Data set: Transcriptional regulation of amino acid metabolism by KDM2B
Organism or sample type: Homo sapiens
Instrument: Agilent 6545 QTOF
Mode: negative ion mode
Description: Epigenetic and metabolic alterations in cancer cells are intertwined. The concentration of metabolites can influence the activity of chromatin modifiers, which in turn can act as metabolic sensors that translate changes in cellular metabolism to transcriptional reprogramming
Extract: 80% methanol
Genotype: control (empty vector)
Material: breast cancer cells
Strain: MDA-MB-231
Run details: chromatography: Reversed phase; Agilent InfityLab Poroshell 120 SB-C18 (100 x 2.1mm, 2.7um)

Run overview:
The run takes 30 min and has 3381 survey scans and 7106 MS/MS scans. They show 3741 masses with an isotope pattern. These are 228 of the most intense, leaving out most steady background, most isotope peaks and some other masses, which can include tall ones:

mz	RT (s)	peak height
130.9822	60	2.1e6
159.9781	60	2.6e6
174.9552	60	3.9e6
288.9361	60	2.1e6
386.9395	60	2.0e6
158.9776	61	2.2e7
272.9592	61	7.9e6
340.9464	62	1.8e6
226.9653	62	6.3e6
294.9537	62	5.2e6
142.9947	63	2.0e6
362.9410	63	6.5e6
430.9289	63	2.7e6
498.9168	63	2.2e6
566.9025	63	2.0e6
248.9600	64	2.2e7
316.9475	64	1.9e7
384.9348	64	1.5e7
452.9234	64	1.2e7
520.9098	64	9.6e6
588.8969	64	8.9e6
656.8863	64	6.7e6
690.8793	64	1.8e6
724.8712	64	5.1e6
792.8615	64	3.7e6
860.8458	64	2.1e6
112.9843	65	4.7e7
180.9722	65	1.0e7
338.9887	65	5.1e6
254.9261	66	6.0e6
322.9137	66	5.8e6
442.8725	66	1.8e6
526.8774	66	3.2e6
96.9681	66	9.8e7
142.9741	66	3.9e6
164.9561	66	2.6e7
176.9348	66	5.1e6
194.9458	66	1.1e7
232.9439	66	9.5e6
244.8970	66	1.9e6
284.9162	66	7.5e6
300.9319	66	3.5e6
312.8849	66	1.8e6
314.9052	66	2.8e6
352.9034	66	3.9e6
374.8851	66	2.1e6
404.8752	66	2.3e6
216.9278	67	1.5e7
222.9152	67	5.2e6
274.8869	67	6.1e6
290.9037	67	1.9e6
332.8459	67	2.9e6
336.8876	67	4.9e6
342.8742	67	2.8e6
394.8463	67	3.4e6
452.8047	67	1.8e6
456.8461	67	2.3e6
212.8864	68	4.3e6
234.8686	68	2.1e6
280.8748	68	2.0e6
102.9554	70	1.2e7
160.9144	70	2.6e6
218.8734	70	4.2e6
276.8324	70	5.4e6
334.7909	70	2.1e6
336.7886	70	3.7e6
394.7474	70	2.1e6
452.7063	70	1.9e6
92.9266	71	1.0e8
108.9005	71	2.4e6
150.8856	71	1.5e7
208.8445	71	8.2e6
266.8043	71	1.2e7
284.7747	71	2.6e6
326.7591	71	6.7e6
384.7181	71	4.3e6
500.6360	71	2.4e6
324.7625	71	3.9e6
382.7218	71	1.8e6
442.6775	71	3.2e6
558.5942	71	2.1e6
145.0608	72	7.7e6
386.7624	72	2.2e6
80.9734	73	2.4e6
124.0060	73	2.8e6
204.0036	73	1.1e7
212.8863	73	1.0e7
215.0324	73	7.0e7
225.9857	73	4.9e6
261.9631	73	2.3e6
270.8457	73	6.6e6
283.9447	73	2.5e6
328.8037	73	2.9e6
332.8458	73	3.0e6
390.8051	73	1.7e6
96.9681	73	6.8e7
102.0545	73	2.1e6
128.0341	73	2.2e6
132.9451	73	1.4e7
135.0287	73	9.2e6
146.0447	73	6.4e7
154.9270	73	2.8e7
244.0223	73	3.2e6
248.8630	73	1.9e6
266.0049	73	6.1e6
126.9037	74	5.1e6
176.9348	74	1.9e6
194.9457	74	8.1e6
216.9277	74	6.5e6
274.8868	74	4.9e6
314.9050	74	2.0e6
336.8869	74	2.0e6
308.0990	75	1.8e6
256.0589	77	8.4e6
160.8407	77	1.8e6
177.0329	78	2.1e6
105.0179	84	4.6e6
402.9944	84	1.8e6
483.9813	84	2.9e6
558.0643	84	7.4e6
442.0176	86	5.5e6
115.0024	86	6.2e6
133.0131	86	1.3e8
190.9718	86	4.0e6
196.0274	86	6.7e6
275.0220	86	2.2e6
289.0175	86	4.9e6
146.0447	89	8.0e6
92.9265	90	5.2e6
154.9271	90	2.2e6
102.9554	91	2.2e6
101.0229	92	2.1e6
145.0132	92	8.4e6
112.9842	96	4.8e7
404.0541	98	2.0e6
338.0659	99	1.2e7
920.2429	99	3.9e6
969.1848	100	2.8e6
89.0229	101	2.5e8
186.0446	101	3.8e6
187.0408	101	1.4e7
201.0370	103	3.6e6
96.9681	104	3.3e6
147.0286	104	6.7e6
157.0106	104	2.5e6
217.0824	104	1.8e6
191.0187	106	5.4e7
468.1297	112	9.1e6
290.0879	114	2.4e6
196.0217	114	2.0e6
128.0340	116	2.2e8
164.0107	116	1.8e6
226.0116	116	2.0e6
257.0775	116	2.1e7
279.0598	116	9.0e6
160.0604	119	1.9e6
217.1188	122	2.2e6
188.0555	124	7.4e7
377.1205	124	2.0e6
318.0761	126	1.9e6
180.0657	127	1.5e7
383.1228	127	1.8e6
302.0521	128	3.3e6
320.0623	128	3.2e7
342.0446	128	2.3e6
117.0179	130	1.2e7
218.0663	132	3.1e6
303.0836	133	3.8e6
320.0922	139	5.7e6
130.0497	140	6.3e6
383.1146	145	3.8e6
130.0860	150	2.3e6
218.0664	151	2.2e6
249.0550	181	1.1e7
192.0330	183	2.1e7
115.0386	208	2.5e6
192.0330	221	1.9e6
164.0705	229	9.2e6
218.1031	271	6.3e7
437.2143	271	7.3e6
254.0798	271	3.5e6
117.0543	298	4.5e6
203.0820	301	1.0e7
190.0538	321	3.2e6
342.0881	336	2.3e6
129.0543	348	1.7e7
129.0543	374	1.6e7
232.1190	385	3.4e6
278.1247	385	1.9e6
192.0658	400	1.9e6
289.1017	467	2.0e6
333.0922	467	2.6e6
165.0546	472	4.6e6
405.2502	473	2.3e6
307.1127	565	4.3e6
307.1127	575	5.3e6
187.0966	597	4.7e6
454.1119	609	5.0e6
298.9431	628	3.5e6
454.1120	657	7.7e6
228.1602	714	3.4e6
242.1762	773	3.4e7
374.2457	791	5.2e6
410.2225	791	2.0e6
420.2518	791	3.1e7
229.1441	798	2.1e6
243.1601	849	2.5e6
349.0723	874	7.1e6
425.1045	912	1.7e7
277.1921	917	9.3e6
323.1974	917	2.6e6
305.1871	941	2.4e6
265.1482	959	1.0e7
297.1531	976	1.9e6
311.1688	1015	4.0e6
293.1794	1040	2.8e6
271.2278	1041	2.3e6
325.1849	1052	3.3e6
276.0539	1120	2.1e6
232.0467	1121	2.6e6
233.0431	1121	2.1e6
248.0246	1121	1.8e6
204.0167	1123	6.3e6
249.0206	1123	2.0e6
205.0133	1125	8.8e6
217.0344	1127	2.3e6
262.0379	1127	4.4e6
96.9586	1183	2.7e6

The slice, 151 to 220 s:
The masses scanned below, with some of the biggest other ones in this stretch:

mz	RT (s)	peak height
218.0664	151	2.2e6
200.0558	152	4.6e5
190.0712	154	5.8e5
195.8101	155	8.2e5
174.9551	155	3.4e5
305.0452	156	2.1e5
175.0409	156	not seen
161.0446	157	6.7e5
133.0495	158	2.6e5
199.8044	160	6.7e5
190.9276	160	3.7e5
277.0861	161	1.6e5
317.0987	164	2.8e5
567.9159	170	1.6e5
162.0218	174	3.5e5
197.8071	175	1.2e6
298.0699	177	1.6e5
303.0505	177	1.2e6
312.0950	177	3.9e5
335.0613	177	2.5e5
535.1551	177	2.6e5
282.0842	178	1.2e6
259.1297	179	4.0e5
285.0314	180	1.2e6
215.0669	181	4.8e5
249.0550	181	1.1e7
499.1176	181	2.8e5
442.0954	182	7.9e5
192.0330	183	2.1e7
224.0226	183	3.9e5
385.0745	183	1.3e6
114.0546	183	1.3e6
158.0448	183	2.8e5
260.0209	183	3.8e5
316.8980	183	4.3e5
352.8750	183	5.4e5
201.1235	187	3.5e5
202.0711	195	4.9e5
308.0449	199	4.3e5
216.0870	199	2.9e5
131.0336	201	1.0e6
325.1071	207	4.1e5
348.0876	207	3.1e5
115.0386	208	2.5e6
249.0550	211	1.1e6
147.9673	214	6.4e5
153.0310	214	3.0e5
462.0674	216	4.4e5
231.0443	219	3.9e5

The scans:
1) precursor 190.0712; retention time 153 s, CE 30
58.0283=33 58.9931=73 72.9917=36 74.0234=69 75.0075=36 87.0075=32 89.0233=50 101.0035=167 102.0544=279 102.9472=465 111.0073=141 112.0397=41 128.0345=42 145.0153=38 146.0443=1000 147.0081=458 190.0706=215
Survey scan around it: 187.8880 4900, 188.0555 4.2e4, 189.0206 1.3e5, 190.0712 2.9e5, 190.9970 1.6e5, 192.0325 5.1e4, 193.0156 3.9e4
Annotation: Ion C7H12NO5-, likely [M-H]- of C7H13NO5; structure open.
Fragment ions: 74.0234: C2H4NO2-; 89.0233: C3H5O3-; 102.0544: C4H8NO2- (loss of C3H4O3); 111.0073: C5H3O3-; 112.0397: C5H6NO2- (loss of C2H6O3); 128.0345: C5H6NO3- (loss of C2H6O2); 146.0443: C5H8NO4- (loss of C2H4O); 190.0706: C7H12NO5- (precursor)

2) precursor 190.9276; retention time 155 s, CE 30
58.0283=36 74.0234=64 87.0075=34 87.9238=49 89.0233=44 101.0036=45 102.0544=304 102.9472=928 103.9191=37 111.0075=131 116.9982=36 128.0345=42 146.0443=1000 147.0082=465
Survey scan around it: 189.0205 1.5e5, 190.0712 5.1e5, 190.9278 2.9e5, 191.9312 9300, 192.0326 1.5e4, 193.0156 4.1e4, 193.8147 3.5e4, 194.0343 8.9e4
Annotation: Likely inorganic or metal-containing ion. A better scan would help confirm this.

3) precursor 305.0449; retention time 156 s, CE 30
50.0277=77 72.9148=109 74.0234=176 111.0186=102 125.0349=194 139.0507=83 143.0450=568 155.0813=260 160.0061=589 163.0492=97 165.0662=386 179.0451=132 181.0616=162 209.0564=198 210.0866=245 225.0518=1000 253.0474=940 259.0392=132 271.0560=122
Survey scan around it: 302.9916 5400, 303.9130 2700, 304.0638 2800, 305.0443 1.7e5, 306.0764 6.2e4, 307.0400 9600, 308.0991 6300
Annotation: Ion formula probably C10H13N2O7S-.

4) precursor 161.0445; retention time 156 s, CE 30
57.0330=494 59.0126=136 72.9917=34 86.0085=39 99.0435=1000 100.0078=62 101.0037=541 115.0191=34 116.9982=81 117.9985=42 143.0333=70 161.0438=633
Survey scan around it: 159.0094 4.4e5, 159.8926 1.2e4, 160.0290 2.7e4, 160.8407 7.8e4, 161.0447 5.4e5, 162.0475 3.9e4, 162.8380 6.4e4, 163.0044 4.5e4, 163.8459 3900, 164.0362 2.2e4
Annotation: Ion formula C6H9O5-; adduct and structure open.
Fragment ions: 59.0126: C2H3O2-; 99.0435: C5H7O2- (loss of CH2O3); 143.0333: C6H7O4- (loss of H2O); 161.0438: C6H9O5- (precursor)

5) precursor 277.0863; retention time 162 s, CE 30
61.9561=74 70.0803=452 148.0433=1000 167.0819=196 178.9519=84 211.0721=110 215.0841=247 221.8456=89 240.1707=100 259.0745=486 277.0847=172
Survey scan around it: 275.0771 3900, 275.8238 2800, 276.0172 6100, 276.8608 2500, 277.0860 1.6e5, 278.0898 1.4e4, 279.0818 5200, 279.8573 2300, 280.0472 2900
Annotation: Likely gamma-Glutamylmethionine, CSCCC(NC(=O)CCC(N)C(=O)O)C(=O)O or a close isomer (C10H18N2O5S, [M-H]-).
Fragment ions: 148.0433: C5H10NO2S-; 167.0819: C8H11N2O2-; 215.0841: C9H15N2O2S- (loss of CH2O3); 259.0745: C10H15N2O4S- (loss of H2O); 277.0847: C10H17N2O5S- (precursor)

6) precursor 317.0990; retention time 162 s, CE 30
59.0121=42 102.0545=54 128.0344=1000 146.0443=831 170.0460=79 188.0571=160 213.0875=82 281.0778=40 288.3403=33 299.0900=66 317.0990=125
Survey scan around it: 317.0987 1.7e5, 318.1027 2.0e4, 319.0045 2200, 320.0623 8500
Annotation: Ion C12H17N2O8-, likely [M-H]- of C12H18N2O8; structure open.
Fragment ions: 102.0545: C4H8NO2-; 128.0344: C5H6NO3-; 146.0443: C5H8NO4-; 188.0571: C10H8N2O2-•; 317.0990: C12H17N2O8- (precursor)
Structure candidates for C12H18N2O8 [M-H]-, most likely first: CC(=O)NC(CCC(=O)NC(CCC(=O)O)C(=O)O)C(=O)O (in silico) (14%); CC(=O)NC(CCC(=O)O)C(=O)NC(CCC(=O)O)C(=O)O (9%); none of these (77%)

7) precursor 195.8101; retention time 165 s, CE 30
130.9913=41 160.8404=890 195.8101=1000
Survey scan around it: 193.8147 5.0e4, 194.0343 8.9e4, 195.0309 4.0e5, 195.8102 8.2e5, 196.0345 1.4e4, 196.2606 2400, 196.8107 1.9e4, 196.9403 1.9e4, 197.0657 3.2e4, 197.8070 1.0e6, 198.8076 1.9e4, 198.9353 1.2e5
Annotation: Likely inorganic or metal-containing ion.

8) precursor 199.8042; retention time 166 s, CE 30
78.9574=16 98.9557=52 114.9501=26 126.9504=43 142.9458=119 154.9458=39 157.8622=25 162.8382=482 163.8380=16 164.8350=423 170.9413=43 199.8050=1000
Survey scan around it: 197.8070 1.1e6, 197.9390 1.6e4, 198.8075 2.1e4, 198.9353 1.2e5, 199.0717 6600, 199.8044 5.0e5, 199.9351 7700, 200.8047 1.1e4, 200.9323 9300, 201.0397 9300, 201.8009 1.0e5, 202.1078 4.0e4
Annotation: Likely inorganic or metal-containing ion.

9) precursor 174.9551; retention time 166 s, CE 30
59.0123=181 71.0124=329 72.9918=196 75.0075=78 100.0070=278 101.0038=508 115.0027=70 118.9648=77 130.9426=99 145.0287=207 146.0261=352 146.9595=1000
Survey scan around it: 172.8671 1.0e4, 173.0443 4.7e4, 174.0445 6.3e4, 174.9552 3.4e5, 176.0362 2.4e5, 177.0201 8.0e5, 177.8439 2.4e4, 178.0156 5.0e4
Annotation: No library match. Formula: undetermined. Precursor loses CO to 146.9595.

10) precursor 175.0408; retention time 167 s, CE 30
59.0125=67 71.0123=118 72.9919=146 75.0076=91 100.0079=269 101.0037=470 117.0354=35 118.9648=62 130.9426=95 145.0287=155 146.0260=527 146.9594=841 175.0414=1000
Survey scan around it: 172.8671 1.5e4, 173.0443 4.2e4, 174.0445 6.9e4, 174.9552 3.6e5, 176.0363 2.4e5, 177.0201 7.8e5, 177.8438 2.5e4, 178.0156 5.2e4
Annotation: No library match. Formula: undetermined. Precursor loses CH2O to 145.0287, C2H5NO2 to 100.0079.

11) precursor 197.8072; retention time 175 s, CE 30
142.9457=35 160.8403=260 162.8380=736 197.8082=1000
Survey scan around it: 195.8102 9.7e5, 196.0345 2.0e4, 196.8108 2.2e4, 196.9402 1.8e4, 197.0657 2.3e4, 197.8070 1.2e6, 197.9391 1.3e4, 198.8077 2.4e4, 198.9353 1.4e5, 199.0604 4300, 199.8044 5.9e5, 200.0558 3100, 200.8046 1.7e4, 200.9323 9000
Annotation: Likely inorganic or metal-containing ion.

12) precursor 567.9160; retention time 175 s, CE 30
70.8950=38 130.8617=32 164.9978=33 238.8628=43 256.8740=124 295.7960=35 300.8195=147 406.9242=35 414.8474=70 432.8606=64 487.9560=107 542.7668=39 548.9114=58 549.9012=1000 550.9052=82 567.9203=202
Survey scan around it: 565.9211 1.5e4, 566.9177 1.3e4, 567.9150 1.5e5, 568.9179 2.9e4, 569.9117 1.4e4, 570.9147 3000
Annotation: Likely inorganic or metal-containing ion.

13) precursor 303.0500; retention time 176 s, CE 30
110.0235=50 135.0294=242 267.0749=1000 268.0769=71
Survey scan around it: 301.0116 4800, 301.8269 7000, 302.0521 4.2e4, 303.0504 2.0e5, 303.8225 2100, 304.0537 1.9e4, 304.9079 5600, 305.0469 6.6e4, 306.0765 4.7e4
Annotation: Ion formula C10H12ClN4O5-; adduct and structure open. Another ion of the same compound would help confirm this.

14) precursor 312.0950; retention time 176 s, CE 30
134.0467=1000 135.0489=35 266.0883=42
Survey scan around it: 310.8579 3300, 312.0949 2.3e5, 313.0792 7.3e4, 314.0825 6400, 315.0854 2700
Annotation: Likely Adenosine, Nc1ncnc2c1ncn2C1OC(CO)C(O)C1O (C10H13N5O4, [M+HCOO]-).
Fragment ions: 134.0467: C5H4N5- deprotonated adenine; 266.0883: C10H12N5O4- (loss of CH2O2)
Structure candidates for C10H13N5O4 [M+HCOO]-, most likely first: Adenosine, Nc1ncnc2c1ncn2C1OC(CO)C(O)C1O (82%); none of these (18%)

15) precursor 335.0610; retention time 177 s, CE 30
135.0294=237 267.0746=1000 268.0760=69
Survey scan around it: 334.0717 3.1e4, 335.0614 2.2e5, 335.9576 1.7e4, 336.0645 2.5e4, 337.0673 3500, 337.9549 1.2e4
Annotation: Elutes with scan 13, and the two masses fit one molecule, C10H12N4O5, as [M+Cl]- there and [M-H+HCOONa]- here. So this ion is probably C11H12N4NaO7-.

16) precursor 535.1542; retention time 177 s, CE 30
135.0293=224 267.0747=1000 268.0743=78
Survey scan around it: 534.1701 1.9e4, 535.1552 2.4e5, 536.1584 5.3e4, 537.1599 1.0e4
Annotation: Elutes with scan 13, and together they fit one molecule, C10H12N4O5, as [M+Cl]- there and [2M-H]- here. The ion is then C20H23N8O10-.
Fragment ions: 267.0747: C15H11N2O3-

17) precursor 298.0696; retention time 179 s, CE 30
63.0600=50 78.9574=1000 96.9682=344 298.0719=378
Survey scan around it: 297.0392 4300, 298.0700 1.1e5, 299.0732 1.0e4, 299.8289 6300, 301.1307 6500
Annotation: Ion C9H17NO8P-, likely [M-H]- of C9H18NO8P; structure open. Some main peaks are unassigned, so the spectrum may be mixed.

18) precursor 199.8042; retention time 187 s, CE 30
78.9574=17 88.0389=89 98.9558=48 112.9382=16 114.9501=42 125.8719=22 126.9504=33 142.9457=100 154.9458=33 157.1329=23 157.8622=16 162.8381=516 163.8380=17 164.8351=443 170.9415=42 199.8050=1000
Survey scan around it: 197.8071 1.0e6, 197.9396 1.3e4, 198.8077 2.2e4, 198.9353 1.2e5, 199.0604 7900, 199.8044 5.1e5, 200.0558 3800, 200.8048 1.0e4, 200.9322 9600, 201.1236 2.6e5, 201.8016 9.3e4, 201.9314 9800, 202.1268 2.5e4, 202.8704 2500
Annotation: Likely inorganic or metal-containing ion.

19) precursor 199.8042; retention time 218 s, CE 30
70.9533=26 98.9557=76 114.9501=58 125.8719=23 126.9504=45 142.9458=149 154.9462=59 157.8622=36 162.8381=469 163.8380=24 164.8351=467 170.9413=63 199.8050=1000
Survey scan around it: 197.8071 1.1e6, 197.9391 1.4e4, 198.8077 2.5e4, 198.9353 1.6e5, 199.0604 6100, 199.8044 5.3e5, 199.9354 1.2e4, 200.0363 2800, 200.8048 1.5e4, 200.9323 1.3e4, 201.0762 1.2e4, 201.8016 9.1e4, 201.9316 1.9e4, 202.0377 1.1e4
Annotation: Likely inorganic or metal-containing ion.

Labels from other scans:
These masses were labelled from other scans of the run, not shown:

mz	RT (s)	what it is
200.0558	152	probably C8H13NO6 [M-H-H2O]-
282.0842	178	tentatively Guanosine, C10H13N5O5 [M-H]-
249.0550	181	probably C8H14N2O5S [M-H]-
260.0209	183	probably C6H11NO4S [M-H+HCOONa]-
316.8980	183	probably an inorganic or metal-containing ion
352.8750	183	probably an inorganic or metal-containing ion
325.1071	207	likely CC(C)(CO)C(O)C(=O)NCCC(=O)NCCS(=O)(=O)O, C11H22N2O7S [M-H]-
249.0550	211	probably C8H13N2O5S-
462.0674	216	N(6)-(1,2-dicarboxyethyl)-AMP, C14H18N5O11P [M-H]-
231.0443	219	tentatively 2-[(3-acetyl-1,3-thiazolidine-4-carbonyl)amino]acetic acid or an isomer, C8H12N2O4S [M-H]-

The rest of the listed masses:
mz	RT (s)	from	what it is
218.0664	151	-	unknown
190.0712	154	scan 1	probably C7H13NO5 [M-H]-
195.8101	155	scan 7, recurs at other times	probably an inorganic or metal-containing ion (perhaps background, or a peak's tail)
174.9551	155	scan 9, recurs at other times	unknown (perhaps background, or a peak's tail)
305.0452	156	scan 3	tentatively C10H13N2O7S-
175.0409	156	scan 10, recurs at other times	unknown (perhaps background, or a peak's tail)
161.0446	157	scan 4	C6H9O5-
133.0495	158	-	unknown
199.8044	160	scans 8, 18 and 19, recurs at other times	probably an inorganic or metal-containing ion (perhaps background, or a peak's tail)
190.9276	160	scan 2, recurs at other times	probably an inorganic or metal-containing ion (perhaps background, or a peak's tail)
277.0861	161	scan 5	likely gamma-Glutamylmethionine or an isomer, C10H18N2O5S [M-H]-
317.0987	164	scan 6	probably C12H18N2O8 [M-H]-
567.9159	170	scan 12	probably an inorganic or metal-containing ion
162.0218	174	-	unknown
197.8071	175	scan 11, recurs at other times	probably an inorganic or metal-containing ion (perhaps background, or a peak's tail)
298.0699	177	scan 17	probably C9H18NO8P [M-H]- (the spectrum may be mixed)
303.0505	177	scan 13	probably C10H12ClN4O5-, which with 335.0613 and 535.1551 fits [M+Cl]- of C10H12N4O5
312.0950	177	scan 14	likely Adenosine, C10H13N5O4 [M+HCOO]-
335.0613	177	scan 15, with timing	probably [M-H+HCOONa]- of the molecule that gives 303.0505 (C10H12N4O5)
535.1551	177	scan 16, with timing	probably [2M-H]- of the molecule that gives 303.0505 (C10H12N4O5)
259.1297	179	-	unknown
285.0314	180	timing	probably [M+Cl]- of the molecule that gives 249.0550 (C8H14N2O5S)
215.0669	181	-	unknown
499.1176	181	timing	probably [2M-H]- of the molecule that gives 249.0550 (C8H14N2O5S)
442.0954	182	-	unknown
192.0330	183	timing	probably [M-H]- of the molecule that gives 260.0209 (C6H11NO4S)
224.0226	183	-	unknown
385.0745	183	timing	probably [2M-H]- of the molecule that gives 260.0209 (C6H11NO4S)
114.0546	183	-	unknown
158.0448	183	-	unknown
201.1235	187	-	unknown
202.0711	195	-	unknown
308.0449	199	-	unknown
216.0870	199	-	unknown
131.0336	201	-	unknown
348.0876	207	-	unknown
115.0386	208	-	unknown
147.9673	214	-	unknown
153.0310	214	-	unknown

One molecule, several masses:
- At 177 s, 3 masses probably come from one molecule, C10H12N4O5: 303.0505 [M+Cl]-, 335.0613 [M-H+HCOONa]- and 535.1551 [2M-H]-.
- At 181 s, 3 masses probably come from one molecule, C8H14N2O5S: 249.0550 [M-H]-, 285.0314 [M+Cl]- and 499.1176 [2M-H]-.
- At 183 s, 3 masses probably come from one molecule, C6H11NO4S: 260.0209 [M-H+HCOONa]-, 192.0330 [M-H]- and 385.0745 [2M-H]-.